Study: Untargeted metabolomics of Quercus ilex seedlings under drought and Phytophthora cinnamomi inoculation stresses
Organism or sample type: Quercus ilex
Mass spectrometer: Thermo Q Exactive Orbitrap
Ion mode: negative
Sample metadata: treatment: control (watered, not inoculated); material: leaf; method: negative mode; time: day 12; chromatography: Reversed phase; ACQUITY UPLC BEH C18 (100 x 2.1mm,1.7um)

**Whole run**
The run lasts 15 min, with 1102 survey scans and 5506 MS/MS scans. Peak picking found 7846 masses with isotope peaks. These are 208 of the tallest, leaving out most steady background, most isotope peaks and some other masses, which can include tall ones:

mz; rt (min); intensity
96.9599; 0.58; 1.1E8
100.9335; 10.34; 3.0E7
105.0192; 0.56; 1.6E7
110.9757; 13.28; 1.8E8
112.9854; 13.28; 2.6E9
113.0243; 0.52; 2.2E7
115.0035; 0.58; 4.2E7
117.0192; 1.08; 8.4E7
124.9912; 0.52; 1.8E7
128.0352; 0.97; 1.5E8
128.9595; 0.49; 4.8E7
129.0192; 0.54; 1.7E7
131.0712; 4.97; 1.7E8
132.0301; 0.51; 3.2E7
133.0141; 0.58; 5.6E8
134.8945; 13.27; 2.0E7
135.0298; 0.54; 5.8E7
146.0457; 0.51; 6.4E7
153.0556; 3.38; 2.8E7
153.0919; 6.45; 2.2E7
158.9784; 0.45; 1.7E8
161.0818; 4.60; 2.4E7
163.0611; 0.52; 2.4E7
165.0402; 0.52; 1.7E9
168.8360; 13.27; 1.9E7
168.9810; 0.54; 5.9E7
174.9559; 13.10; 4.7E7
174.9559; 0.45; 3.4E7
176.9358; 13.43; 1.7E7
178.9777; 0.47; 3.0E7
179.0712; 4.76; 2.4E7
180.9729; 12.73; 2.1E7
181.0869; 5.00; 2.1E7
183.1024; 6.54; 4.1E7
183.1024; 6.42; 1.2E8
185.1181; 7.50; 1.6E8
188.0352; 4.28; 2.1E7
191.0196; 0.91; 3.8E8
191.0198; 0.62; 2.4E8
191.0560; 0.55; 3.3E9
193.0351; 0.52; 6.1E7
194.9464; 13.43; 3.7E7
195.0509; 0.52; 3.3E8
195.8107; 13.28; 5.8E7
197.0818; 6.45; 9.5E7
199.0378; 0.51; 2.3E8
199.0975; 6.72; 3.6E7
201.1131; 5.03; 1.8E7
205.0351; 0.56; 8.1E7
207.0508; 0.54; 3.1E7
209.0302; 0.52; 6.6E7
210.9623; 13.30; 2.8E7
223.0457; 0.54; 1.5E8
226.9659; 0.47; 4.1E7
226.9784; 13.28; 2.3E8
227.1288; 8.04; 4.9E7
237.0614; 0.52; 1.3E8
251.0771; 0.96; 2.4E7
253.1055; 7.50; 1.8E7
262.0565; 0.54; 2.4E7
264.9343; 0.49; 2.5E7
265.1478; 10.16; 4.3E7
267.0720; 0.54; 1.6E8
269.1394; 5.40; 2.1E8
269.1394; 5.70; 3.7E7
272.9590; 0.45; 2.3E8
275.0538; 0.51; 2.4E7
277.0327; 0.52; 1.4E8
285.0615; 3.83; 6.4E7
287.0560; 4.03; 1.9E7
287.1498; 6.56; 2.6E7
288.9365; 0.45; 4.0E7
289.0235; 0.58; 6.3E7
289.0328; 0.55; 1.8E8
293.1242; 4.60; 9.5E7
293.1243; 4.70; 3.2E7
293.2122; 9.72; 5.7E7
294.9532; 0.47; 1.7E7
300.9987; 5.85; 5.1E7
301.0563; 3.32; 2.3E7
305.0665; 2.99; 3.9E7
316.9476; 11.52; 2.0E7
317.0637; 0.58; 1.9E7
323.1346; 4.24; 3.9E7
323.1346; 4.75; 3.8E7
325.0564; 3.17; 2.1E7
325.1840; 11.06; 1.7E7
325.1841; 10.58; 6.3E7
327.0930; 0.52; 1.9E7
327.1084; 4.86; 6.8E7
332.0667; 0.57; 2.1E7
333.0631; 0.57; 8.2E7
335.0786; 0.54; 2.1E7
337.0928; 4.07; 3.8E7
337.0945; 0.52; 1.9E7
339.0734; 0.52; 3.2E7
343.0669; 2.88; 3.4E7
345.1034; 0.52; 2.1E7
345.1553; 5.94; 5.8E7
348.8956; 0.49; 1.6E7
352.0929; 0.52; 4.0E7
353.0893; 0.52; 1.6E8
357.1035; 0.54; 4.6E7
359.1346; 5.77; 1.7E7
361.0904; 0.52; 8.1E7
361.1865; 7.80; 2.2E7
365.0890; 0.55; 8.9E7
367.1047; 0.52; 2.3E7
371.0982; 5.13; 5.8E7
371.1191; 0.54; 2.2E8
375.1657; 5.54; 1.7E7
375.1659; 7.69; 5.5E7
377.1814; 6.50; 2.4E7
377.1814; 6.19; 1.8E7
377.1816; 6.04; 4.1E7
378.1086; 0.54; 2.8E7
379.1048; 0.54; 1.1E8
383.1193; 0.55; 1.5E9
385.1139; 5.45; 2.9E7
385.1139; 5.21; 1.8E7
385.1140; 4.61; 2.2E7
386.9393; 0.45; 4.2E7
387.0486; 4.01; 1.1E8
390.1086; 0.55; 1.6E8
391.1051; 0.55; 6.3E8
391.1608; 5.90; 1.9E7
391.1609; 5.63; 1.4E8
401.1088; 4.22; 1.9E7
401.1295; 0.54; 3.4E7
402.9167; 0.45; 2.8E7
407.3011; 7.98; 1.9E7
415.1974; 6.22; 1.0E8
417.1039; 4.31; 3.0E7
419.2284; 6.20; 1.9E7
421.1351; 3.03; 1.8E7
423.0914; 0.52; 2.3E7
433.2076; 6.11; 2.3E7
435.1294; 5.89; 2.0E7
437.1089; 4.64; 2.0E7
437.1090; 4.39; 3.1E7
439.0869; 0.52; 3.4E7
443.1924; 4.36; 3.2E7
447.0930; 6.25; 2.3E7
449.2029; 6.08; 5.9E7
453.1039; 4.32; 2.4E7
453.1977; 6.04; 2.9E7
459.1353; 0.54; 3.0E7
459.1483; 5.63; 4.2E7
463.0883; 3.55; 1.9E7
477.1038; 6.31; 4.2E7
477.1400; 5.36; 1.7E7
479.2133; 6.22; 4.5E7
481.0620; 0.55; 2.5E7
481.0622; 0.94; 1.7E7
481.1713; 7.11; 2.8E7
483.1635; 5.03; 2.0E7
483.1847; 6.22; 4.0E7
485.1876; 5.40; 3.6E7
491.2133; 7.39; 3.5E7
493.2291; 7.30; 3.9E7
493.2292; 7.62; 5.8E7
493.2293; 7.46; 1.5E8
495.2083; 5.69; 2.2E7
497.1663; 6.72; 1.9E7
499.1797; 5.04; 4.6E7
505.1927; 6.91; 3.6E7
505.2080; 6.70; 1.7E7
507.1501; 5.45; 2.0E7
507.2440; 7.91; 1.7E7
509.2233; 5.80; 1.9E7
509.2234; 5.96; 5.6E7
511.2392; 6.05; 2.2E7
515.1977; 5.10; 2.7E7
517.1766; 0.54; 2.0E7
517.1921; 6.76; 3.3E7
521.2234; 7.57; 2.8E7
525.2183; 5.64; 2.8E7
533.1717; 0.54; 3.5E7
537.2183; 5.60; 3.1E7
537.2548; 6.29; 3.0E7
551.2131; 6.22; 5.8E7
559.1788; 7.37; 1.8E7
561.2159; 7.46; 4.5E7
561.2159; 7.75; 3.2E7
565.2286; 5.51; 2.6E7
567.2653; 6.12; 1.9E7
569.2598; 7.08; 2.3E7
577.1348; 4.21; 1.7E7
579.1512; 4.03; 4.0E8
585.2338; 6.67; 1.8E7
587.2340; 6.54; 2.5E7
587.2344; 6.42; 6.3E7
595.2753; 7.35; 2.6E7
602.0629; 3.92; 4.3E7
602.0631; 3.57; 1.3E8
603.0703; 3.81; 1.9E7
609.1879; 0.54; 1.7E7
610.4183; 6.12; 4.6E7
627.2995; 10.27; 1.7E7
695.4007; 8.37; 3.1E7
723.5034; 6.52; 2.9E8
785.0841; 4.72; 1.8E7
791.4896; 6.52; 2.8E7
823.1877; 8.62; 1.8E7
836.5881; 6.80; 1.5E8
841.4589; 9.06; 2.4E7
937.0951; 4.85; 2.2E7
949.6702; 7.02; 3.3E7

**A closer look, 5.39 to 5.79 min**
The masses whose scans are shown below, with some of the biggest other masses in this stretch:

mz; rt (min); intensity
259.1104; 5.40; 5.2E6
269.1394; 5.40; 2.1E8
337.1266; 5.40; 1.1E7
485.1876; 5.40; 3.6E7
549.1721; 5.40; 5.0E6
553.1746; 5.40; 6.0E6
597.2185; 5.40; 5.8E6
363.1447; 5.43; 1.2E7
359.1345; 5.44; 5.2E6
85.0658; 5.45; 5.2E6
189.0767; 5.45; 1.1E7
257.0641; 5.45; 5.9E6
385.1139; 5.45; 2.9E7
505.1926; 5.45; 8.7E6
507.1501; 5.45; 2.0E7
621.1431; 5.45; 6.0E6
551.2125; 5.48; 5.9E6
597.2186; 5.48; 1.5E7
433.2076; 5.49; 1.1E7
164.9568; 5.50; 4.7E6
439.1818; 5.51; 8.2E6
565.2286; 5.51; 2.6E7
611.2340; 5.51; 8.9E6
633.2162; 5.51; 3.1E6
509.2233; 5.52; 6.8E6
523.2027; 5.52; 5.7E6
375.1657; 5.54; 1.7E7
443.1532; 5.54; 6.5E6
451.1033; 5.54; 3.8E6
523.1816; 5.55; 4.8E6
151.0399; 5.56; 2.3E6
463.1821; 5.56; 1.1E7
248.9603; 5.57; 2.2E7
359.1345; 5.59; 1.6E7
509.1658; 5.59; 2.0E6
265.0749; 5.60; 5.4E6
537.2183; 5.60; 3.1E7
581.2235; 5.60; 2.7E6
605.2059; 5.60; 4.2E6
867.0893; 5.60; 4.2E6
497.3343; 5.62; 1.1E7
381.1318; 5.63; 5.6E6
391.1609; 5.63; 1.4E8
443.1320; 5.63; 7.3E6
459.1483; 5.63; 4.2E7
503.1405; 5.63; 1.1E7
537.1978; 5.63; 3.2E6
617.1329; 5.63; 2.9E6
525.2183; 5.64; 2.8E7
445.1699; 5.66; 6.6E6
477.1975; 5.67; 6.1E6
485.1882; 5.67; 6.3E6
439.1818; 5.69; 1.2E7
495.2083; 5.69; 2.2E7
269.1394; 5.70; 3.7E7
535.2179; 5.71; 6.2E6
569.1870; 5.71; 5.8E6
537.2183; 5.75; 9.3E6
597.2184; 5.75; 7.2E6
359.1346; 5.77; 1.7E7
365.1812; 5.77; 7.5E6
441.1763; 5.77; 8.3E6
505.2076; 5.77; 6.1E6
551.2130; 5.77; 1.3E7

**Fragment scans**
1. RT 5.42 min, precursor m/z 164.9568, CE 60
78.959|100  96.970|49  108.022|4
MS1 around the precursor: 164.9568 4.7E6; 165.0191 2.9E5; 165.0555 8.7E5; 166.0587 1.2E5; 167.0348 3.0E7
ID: Tentative composition CH3NaO6P-. This ion alone may not settle the call.
Annotated peaks: m/z 78.959 O3P- (CH3NaO3 lost) | m/z 96.970 H2O4P- (CHNaO2 lost)

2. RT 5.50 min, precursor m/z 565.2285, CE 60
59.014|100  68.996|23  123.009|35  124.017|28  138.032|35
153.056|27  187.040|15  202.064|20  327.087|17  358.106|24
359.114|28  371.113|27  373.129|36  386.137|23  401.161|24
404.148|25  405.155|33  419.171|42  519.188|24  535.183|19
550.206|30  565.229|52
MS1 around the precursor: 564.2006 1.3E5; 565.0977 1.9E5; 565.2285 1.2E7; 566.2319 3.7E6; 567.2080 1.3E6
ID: Composition C28H37O12-; not identified further.
Annotated peaks: m/z 59.014 C2H3O2- | m/z 124.017 C6H4O3-• | m/z 138.032 C7H6O3-• | m/z 153.056 C8H9O3- | m/z 187.040 C11H7O3- | m/z 202.064 C12H10O3-• | m/z 327.087 C18H15O6- | m/z 358.106 C19H18O7-• | m/z 359.114 C19H19O7- | m/z 371.113 C20H19O7- | m/z 373.129 C20H21O7- | m/z 386.137 C21H22O7-• | m/z 401.161 C22H25O7- | m/z 404.148 C21H24O8-• | m/z 405.155 C21H25O8- | m/z 419.171 C22H27O8- | m/z 519.188 C26H31O11- (C2H6O lost) | m/z 535.183 C26H31O12- (C2H6 lost) | m/z 550.206 C27H34O12-• | m/z 565.229 C28H37O12- precursor

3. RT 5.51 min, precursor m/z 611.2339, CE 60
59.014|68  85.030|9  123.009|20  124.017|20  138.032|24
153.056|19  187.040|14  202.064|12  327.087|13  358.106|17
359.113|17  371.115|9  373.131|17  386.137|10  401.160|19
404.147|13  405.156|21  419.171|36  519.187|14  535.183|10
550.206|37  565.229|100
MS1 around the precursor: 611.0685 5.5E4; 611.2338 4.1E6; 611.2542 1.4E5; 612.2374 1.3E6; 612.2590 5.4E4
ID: Appears at about the same time as scan 2, and together they fit one molecule, C28H38O12, as [M-H]- there and [M+HCOO]- here. So this ion is probably C29H39O14-.
Annotated peaks: m/z 59.014 C2H3O2- | m/z 85.030 C4H5O2- | m/z 124.017 C6H4O3-• | m/z 138.032 C7H6O3-• | m/z 153.056 C8H9O3- | m/z 187.040 C11H7O3- | m/z 202.064 C12H10O3-• | m/z 327.087 C18H15O6- | m/z 358.106 C19H18O7-• | m/z 359.113 C19H19O7- | m/z 371.115 C20H19O7- | m/z 386.137 C21H22O7-• | m/z 401.160 C22H25O7- | m/z 404.147 C21H24O8-• | m/z 405.156 C21H25O8- | m/z 419.171 C22H27O8- | m/z 519.187 C26H31O11- (C3H8O3 lost) | m/z 535.183 C26H31O12- (C3H8O2 lost) | m/z 550.206 C27H34O12-• | m/z 565.229 C28H37O12- (CH2O2 lost)

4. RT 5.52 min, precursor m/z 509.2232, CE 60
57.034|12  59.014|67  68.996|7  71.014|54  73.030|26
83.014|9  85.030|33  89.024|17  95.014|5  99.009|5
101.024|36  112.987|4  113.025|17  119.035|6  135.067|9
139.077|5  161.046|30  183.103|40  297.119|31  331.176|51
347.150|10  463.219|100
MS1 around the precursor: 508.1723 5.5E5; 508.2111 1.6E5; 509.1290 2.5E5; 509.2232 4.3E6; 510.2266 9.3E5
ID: Composition C22H37O13-; not identified further. Class: Prenol lipids.
Annotated peaks: m/z 57.034 C3H5O- | m/z 59.014 C2H3O2- | m/z 71.014 C3H3O2- | m/z 73.030 C3H5O2- | m/z 83.014 C4H3O2- | m/z 85.030 C4H5O2- | m/z 89.024 C3H5O3- | m/z 95.014 C5H3O2- | m/z 99.009 C4H3O3- | m/z 101.024 C4H5O3- | m/z 113.025 C5H5O3- | m/z 119.035 C4H7O4- | m/z 135.067 C5H11O4- | m/z 139.077 C8H11O2- | m/z 161.046 C6H9O5- | m/z 183.103 C10H15O3- | m/z 297.119 C11H21O9- | m/z 331.176 C16H27O7- | m/z 347.150 C19H23O6- | m/z 463.219 C21H35O11- (CH2O2 lost)

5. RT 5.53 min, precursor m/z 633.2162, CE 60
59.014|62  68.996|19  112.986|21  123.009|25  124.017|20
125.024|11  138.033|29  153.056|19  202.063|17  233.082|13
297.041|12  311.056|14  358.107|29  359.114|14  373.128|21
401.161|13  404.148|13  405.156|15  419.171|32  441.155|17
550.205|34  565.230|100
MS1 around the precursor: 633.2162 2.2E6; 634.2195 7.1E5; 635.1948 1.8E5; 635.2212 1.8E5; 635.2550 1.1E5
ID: Appears at about the same time as scan 2, and together they fit one molecule, C28H38O12, as [M-H]- there and [M-H+HCOONa]- here. The ion is then C29H38NaO14-.
Annotated peaks: m/z 59.014 C2H3O2- | m/z 68.996 CH2NaO2- | m/z 112.986 C2H2NaO4- | m/z 124.017 C6H4O3-• | m/z 125.024 C6H5O3- | m/z 138.033 C7H6O3-• | m/z 153.056 C8H9O3- | m/z 202.063 C12H10O3-• | m/z 233.082 C13H13O4- | m/z 297.041 C16H9O6- | m/z 311.056 C17H11O6- | m/z 358.107 C19H18O7-• | m/z 359.114 C19H19O7- | m/z 373.128 C18H22NaO7- | m/z 401.161 C22H25O7- | m/z 404.148 C21H24O8-• | m/z 405.156 C21H25O8- | m/z 419.171 C22H27O8- | m/z 441.155 C24H25O8- | m/z 565.230 C28H37O12- (CHNaO2 lost)

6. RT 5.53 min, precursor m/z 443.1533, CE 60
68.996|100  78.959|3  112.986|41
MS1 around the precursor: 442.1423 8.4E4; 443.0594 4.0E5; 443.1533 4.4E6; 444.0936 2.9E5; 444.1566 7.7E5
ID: Tentative composition C18H28NaO11-. This ion alone may not settle the call.
Annotated peaks: m/z 68.996 CH2NaO2- | m/z 112.986 C2H2NaO4-

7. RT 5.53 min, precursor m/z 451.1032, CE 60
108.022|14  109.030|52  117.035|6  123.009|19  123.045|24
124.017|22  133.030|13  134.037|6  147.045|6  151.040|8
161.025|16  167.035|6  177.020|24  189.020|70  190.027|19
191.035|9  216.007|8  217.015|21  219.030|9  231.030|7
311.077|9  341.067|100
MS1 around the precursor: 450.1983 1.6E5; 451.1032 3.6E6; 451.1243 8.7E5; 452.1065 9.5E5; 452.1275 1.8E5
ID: C24H19O9-; most likely C24H20O9 as [M-H]-. No structure assigned. Class: Flavonoids.
Annotated peaks: m/z 108.022 C6H4O2-• | m/z 109.030 C6H5O2- | m/z 117.035 C8H5O- | m/z 123.045 C7H7O2- | m/z 124.017 C6H4O3-• | m/z 133.030 C8H5O2- | m/z 147.045 C9H7O2- | m/z 151.040 C8H7O3- | m/z 161.025 C9H5O3- | m/z 167.035 C8H7O4- | m/z 177.020 C9H5O4- | m/z 190.027 C10H6O4-• | m/z 191.035 C10H7O4- | m/z 219.030 C11H7O5- | m/z 231.030 C12H7O5- | m/z 341.067 C18H13O7-

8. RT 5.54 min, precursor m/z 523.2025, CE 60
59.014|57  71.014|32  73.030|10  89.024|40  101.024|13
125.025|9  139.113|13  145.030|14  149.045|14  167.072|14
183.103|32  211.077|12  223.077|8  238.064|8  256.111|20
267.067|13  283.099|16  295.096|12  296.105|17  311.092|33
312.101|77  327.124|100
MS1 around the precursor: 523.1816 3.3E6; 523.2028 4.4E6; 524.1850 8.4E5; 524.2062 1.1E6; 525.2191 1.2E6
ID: Tentative composition C22H35O14-.
Annotated peaks: m/z 59.014 C2H3O2- | m/z 71.014 C3H3O2- | m/z 73.030 C3H5O2- | m/z 89.024 C3H5O3- | m/z 101.024 C4H5O3- | m/z 125.025 C6H5O3- | m/z 139.113 C9H15O- | m/z 145.030 C9H5O2- | m/z 149.045 C5H9O5- | m/z 167.072 C9H11O3- | m/z 183.103 C10H15O3- | m/z 211.077 C14H11O2- | m/z 223.077 C15H11O2- | m/z 256.111 C16H16O3-• | m/z 267.067 C16H11O4- | m/z 283.099 C17H15O4- | m/z 327.124 C19H19O5-

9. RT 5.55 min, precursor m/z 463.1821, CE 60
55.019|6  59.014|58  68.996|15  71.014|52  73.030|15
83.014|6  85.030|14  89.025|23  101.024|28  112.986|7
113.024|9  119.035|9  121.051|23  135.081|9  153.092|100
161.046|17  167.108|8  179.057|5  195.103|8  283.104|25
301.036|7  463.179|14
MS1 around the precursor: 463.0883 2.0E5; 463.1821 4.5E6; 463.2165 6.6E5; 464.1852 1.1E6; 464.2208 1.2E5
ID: C20H31O12-; most likely C20H32O12 as [M-H]-. No structure assigned.
Annotated peaks: m/z 55.019 C3H3O- | m/z 59.014 C2H3O2- | m/z 71.014 C3H3O2- | m/z 73.030 C3H5O2- | m/z 83.014 C4H3O2- | m/z 85.030 C4H5O2- | m/z 89.025 C3H5O3- | m/z 101.024 C4H5O3- | m/z 113.024 C5H5O3- | m/z 119.035 C4H7O4- | m/z 121.051 C4H9O4- | m/z 135.081 C9H11O- | m/z 153.092 C9H13O2- | m/z 161.046 C6H9O5- | m/z 167.108 C10H15O2- | m/z 179.057 C6H11O6- | m/z 195.103 C11H15O3- | m/z 283.104 C10H19O9- | m/z 463.179 C20H31O12- precursor

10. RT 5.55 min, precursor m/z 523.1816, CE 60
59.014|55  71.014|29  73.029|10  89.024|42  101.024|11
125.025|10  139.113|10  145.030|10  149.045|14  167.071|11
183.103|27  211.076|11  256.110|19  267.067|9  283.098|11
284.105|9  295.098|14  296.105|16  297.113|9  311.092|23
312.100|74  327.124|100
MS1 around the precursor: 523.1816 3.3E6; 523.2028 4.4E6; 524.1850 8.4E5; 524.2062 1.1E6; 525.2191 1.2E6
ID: Tentative composition C25H31O12-. The spectrum may be mixed.
Annotated peaks: m/z 59.014 C2H3O2- | m/z 71.014 C3H3O2- | m/z 73.029 C3H5O2- | m/z 89.024 C3H5O3- | m/z 101.024 C4H5O3- | m/z 125.025 C6H5O3- | m/z 139.113 C9H15O- | m/z 145.030 C9H5O2- | m/z 149.045 C5H9O5- | m/z 167.071 C9H11O3- | m/z 183.103 C10H15O3- | m/z 211.076 C14H11O2- | m/z 256.110 C16H16O3-• | m/z 267.067 C16H11O4- | m/z 283.098 C17H15O4- | m/z 295.098 C18H15O4- | m/z 296.105 C18H16O4-• | m/z 297.113 C18H17O4- | m/z 311.092 C18H15O5- | m/z 312.100 C18H16O5-• | m/z 327.124 C19H19O5-

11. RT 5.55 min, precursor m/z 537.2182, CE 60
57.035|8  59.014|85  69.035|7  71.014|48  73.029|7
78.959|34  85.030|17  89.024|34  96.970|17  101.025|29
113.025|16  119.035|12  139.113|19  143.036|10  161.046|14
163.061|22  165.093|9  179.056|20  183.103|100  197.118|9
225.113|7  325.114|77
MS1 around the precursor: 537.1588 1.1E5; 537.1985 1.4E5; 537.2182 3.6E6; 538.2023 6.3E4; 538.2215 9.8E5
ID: C23H37O14-; most likely C22H36O12 as [M+HCOO]-. No structure assigned.
Annotated peaks: m/z 57.035 C3H5O- | m/z 59.014 C2H3O2- | m/z 69.035 C4H5O- | m/z 71.014 C3H3O2- | m/z 73.029 C3H5O2- | m/z 85.030 C4H5O2- | m/z 89.024 C3H5O3- | m/z 101.025 C4H5O3- | m/z 113.025 C5H5O3- | m/z 119.035 C4H7O4- | m/z 139.113 C9H15O- | m/z 143.036 C6H7O4- | m/z 161.046 C6H9O5- | m/z 163.061 C6H11O5- | m/z 165.093 C10H13O2- | m/z 179.056 C6H11O6- | m/z 183.103 C10H15O3- | m/z 197.118 C11H17O3- | m/z 225.113 C12H17O4- | m/z 325.114 C12H21O10-

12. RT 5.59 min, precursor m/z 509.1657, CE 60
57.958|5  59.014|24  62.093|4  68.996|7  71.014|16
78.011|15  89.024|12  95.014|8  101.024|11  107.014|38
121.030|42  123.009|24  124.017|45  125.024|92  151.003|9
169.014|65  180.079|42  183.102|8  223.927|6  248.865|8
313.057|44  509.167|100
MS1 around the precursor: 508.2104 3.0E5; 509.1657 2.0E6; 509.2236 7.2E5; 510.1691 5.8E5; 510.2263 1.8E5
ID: C24H29O12-; most likely C24H30O12 as [M-H]-. No structure assigned.
Annotated peaks: m/z 59.014 C2H3O2- | m/z 71.014 C3H3O2- | m/z 89.024 C3H5O3- | m/z 95.014 C5H3O2- | m/z 101.024 C4H5O3- | m/z 121.030 C7H5O2- | m/z 124.017 C6H4O3-• | m/z 125.024 C6H5O3- | m/z 169.014 C7H5O5- | m/z 180.079 C10H12O3-• | m/z 313.057 C13H13O9- | m/z 509.167 C24H29O12- precursor

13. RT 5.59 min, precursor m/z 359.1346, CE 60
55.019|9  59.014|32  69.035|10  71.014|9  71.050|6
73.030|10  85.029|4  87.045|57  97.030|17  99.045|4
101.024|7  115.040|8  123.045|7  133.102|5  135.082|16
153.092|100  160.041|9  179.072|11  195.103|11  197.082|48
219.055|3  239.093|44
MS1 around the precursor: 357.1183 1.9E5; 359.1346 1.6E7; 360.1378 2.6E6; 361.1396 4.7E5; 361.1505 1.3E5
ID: C16H23O9-; most likely C16H24O9 as [M-H]-. No structure assigned.
Annotated peaks: m/z 55.019 C3H3O- | m/z 59.014 C2H3O2- | m/z 69.035 C4H5O- | m/z 71.014 C3H3O2- | m/z 71.050 C4H7O- | m/z 73.030 C3H5O2- | m/z 85.029 C4H5O2- | m/z 87.045 C4H7O2- | m/z 97.030 C5H5O2- | m/z 99.045 C5H7O2- | m/z 101.024 C4H5O3- | m/z 115.040 C5H7O3- | m/z 123.045 C7H7O2- | m/z 133.102 C10H13- | m/z 135.082 C9H11O- | m/z 153.092 C9H13O2- | m/z 179.072 C10H11O3- | m/z 195.103 C11H15O3- | m/z 197.082 C10H13O4- | m/z 239.093 C12H15O5-

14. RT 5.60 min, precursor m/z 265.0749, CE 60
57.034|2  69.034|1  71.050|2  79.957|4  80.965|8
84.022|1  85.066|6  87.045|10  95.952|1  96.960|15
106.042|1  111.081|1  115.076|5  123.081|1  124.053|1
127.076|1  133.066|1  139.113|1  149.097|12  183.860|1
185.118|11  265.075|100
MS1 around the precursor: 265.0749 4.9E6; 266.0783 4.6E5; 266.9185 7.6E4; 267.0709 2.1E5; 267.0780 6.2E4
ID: Tentative composition C10H17O6S-.
Annotated peaks: m/z 57.034 C3H5O- | m/z 69.034 C4H5O- | m/z 71.050 C4H7O- | m/z 80.965 HO3S- | m/z 85.066 C5H9O- | m/z 87.045 C4H7O2- | m/z 96.960 HO4S- | m/z 115.076 C6H11O2- | m/z 123.081 C8H11O- | m/z 127.076 C7H11O2- | m/z 139.113 C9H15O- | m/z 185.118 C10H17O3- (SO3 lost) | m/z 265.075 C10H17O6S- precursor

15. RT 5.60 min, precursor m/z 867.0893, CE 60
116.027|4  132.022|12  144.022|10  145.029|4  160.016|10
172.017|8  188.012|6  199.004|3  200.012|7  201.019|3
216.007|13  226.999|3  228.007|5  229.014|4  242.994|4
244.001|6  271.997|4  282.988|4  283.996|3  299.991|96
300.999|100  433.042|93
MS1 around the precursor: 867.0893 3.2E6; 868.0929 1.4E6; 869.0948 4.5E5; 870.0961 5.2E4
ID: Composition C38H27O24-; not identified further.
Annotated peaks: m/z 145.029 C9H5O2- | m/z 433.042 C19H13O12-

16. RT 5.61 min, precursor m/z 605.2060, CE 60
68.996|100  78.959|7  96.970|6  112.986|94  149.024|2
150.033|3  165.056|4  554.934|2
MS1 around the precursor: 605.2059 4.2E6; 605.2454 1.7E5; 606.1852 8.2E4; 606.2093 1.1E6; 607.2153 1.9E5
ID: Elutes with scan 11, and together they fit one molecule, C22H36O12, as [M+HCOO]- there and [M+HCOO+HCOONa]- here. That would make the ion C24H38NaO16-.
Annotated peaks: m/z 68.996 CH2NaO2- | m/z 112.986 C2H2NaO4- | m/z 165.056 C9H9O3-

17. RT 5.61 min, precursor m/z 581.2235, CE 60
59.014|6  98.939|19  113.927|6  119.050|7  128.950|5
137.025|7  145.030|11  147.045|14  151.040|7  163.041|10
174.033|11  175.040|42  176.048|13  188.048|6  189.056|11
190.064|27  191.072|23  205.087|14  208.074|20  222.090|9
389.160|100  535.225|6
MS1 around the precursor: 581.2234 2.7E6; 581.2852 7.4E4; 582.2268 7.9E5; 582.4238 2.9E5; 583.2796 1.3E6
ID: Tentatively Tortoside B (Manglieside E), COc1cc(C2OCC(Cc3cc(OC)c(OC4OC(CO)C(O)C(O)C4O)c(OC)c3)C2CO)cc(OC)c1O or a related isomer (C28H38O13, [M-H]-).
Annotated peaks: m/z 59.014 C2H3O2- | m/z 119.050 C8H7O- | m/z 137.025 C7H5O3- | m/z 145.030 C9H5O2- | m/z 147.045 C9H7O2- | m/z 151.040 C8H7O3- | m/z 163.041 C9H7O3- | m/z 174.033 C10H6O3-• | m/z 175.040 C10H7O3- | m/z 176.048 C10H8O3-• | m/z 189.056 C11H9O3- | m/z 190.064 C11H10O3-• | m/z 191.072 C11H11O3- | m/z 205.087 C12H13O3- | m/z 208.074 C11H12O4-• | m/z 389.160 C21H25O7-

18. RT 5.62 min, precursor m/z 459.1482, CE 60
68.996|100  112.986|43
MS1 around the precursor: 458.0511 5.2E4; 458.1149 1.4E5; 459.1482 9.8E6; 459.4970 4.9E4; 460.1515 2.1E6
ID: Composition C18H28NaO12-; not identified further. This ion alone may not settle the call.
Annotated peaks: m/z 68.996 CH2NaO2- | m/z 112.986 C2H2NaO4-

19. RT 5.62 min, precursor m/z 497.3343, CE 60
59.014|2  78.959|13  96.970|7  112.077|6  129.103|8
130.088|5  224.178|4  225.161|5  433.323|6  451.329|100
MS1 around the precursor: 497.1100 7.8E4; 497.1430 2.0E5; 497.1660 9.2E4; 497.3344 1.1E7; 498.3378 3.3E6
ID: Composition C25H45N4O6-; not identified further.
Annotated peaks: m/z 112.077 C6H10NO- | m/z 129.103 C6H13N2O- | m/z 130.088 C6H12NO2- | m/z 224.178 C12H22N3O- | m/z 225.161 C12H21N2O2- | m/z 451.329 C24H43N4O4- (CH2O2 lost)

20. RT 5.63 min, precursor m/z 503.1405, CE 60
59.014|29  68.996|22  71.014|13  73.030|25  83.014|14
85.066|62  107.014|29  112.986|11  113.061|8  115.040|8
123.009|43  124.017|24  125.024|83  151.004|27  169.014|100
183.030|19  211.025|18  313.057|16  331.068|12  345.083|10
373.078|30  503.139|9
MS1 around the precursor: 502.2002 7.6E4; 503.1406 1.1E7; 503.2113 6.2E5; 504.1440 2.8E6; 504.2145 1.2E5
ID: Composition C21H27O14-; not identified further.
Annotated peaks: m/z 59.014 C2H3O2- | m/z 71.014 C3H3O2- | m/z 73.030 C3H5O2- | m/z 83.014 C4H3O2- | m/z 85.066 C5H9O- | m/z 113.061 C6H9O2- | m/z 115.040 C5H7O3- | m/z 124.017 C6H4O3-• | m/z 125.024 C6H5O3- | m/z 169.014 C7H5O5- | m/z 183.030 C8H7O5- | m/z 211.025 C9H7O6- | m/z 313.057 C13H13O9- | m/z 331.068 C13H15O10- | m/z 345.083 C14H17O10- | m/z 373.078 C15H17O11- | m/z 503.139 C21H27O14- precursor

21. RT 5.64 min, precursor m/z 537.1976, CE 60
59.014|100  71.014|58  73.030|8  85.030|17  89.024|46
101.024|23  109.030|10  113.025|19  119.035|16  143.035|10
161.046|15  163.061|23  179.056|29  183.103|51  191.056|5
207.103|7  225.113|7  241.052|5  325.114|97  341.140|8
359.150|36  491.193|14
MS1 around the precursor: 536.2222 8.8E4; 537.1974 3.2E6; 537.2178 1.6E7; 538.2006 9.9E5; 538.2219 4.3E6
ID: Composition C26H33O12-; not identified further.
Annotated peaks: m/z 59.014 C2H3O2- | m/z 71.014 C3H3O2- | m/z 73.030 C3H5O2- | m/z 85.030 C4H5O2- | m/z 89.024 C3H5O3- | m/z 101.024 C4H5O3- | m/z 109.030 C6H5O2- | m/z 113.025 C5H5O3- | m/z 119.035 C4H7O4- | m/z 143.035 C6H7O4- | m/z 161.046 C6H9O5- | m/z 163.061 C6H11O5- | m/z 179.056 C6H11O6- | m/z 183.103 C10H15O3- | m/z 191.056 C7H11O6- | m/z 207.103 C12H15O3- | m/z 225.113 C12H17O4- | m/z 241.052 C14H9O4- | m/z 325.114 C12H21O10- | m/z 341.140 C20H21O5- | m/z 359.150 C20H23O6- | m/z 491.193 C25H31O10- (CH2O2 lost)

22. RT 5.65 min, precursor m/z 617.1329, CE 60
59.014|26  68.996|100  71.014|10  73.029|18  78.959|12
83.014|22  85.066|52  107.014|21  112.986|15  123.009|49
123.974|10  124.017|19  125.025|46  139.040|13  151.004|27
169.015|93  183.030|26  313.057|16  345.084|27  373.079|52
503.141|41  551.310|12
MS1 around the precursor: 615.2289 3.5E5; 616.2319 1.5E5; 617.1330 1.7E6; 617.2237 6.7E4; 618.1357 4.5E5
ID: Composition C23H28F3O16-; not identified further. This ion alone may not settle the call.
Annotated peaks: m/z 59.014 C2H3O2- | m/z 68.996 CF3- | m/z 71.014 C3H3O2- | m/z 73.029 C3H5O2- | m/z 83.014 C4H3O2- | m/z 85.066 C5H9O- | m/z 112.986 C2F3O2- | m/z 124.017 C6H4O3-• | m/z 139.040 C7H7O3- | m/z 345.084 C11H18FO11-

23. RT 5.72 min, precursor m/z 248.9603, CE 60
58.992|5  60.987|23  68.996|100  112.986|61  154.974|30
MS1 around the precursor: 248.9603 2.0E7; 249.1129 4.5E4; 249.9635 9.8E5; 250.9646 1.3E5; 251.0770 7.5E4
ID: Composition C4F6NaO4-; not identified further. This ion alone may not settle the call.
Annotated peaks: m/z 68.996 CF3- | m/z 112.986 C2F3O2- | m/z 154.974 C2F4NaO2- (C2F2O2 lost)

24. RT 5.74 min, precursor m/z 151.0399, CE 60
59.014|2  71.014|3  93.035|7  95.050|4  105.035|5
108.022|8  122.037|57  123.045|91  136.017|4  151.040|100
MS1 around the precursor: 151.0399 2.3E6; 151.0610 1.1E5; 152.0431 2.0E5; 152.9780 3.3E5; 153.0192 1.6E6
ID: Composition C8H7O3-; not identified further.
Annotated peaks: m/z 93.035 C6H5O- (C2H2O2 lost) | m/z 95.050 C6H7O- (C2O2 lost) | m/z 105.035 C7H5O- (CH2O2 lost) | m/z 122.037 C7H6O2-• | m/z 123.045 C7H7O2- (CO lost) | m/z 151.040 C8H7O3- precursor

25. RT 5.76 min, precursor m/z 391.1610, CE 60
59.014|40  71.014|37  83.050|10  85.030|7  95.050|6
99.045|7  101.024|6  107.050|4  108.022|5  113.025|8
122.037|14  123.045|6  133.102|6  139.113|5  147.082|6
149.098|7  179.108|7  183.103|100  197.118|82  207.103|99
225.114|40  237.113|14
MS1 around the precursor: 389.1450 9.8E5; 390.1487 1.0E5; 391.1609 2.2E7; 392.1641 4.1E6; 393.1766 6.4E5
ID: Composition C17H27O10-; not identified further.
Annotated peaks: m/z 59.014 C2H3O2- | m/z 71.014 C3H3O2- | m/z 83.050 C5H7O- | m/z 85.030 C4H5O2- | m/z 95.050 C6H7O- | m/z 99.045 C5H7O2- | m/z 101.024 C4H5O3- | m/z 107.050 C7H7O- | m/z 113.025 C5H5O3- | m/z 122.037 C7H6O2-• | m/z 123.045 C7H7O2- | m/z 133.102 C10H13- | m/z 139.113 C9H15O- | m/z 147.082 C10H11O- | m/z 149.098 C10H13O- | m/z 179.108 C11H15O2- | m/z 183.103 C10H15O3- | m/z 197.118 C11H17O3- | m/z 207.103 C12H15O3- | m/z 225.114 C12H17O4- | m/z 237.113 C13H17O4-

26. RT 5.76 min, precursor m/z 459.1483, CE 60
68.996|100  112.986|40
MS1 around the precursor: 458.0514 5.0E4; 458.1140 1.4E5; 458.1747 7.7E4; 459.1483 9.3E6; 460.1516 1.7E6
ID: Appears at about the same time as scan 25, and the two masses fit one molecule, C16H26O8, as [M+HCOO]- there and [M+HCOO+HCOONa]- here. That would make the ion C18H28NaO12-.
Annotated peaks: m/z 68.996 CH2NaO2- | m/z 112.986 C2H2NaO4-

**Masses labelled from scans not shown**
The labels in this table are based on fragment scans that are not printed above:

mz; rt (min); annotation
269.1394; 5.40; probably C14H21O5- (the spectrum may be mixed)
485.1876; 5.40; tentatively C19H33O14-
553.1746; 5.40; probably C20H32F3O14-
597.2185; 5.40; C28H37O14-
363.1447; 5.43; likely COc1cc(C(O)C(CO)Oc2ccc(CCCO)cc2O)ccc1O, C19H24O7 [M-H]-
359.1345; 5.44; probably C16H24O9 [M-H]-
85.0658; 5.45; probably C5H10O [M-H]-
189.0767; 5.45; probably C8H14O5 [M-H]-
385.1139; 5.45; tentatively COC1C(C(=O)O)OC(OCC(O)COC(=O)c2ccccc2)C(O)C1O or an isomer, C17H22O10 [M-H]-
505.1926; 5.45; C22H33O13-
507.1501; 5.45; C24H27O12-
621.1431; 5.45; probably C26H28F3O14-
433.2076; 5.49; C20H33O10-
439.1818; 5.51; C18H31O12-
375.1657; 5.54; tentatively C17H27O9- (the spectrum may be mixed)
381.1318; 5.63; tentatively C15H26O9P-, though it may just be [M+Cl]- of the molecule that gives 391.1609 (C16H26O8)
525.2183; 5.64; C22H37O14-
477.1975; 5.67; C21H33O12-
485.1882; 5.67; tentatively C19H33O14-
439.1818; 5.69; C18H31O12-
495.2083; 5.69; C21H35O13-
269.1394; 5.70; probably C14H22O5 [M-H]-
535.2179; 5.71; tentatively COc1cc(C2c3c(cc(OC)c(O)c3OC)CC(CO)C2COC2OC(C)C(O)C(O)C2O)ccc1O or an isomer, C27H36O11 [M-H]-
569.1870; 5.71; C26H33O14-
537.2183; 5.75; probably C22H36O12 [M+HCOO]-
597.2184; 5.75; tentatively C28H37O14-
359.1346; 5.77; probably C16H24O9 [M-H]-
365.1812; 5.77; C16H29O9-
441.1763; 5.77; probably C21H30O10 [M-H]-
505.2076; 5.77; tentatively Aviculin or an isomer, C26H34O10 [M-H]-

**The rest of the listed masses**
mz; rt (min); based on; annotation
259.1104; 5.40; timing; probably [M+Cl]- of the molecule that gives 269.1394 (C13H20O3)
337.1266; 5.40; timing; probably [M+HCOO+HCOONa]- of the molecule that gives 269.1394 (C13H20O3)
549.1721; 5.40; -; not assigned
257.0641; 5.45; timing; probably [M-H+HCOONa]- of the molecule that gives 189.0767 (C8H14O5)
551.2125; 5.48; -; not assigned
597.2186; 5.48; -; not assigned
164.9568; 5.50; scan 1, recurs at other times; tentatively CH3NaO6P- (perhaps background, or a peak's tail)
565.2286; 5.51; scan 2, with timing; probably [M-H]- of the molecule that gives 633.2162 (C28H38O12)
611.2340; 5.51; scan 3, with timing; probably [M+HCOO]- of the molecule that gives 633.2162 (C28H38O12)
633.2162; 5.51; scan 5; probably C28H38O12 [M-H+HCOONa]-
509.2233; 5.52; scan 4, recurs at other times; C22H37O13- (perhaps background, or a peak's tail)
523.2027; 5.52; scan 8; tentatively C22H35O14-
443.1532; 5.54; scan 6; tentatively C18H28NaO11-
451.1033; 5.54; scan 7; probably C24H20O9 [M-H]-
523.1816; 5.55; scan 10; tentatively C25H31O12- (the spectrum may be mixed)
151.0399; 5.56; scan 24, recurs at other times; C8H7O3- (perhaps background, or a peak's tail)
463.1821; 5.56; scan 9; probably C20H32O12 [M-H]-
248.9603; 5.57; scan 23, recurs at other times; probably C4F6NaO4- (perhaps background, or a peak's tail)
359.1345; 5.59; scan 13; probably C16H24O9 [M-H]-
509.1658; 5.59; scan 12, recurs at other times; probably C24H30O12 [M-H]- (perhaps background, or a peak's tail)
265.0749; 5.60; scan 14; tentatively C10H17O6S-
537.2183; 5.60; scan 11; probably C22H36O12 [M+HCOO]-
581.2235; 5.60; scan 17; tentatively Tortoside B (Manglieside E) or an isomer, C28H38O13 [M-H]-
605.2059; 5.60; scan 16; tentatively C24H38NaO16-
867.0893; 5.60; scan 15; C38H27O24-
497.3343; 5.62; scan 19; C25H45N4O6-
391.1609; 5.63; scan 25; C17H27O10-, which with 459.1483 fits [M+HCOO]- of C16H26O8
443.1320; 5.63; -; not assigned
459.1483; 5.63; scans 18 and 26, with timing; probably [M+HCOO+HCOONa]- of the molecule that gives 391.1609 (C16H26O8)
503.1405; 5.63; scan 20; C21H27O14-
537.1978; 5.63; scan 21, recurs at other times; C26H33O12- (perhaps background, or a peak's tail)
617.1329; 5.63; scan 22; probably C23H28F3O16-
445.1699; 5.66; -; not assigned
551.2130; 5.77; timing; probably [M+HCOO]- of the molecule that gives 505.2076 (tentatively Aviculin or an isomer)

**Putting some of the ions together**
- At 5.40 min, 3 masses probably come from one molecule, C13H20O3: 269.1394 [M+HCOO]-, 259.1104 [M+Cl]- and 337.1266 [M+HCOO+HCOONa]-.
- At 5.45 min, 2 masses probably come from one molecule, C8H14O5: 189.0767 [M-H]- and 257.0641 [M-H+HCOONa]-.
- At 5.51 min, 3 masses probably come from one molecule, C28H38O12: 633.2162 [M-H+HCOONa]-, 565.2286 [M-H]- and 611.2340 [M+HCOO]-.
- At 5.63 min, 2 masses probably come from one molecule, C16H26O8: 391.1609 [M+HCOO]- and 459.1483 [M+HCOO+HCOONa]-.
- At 5.77 min, 2 masses probably come from one molecule, tentatively Aviculin or an isomer (C26H34O10): 505.2076 [M-H]- and 551.2130 [M+HCOO]-.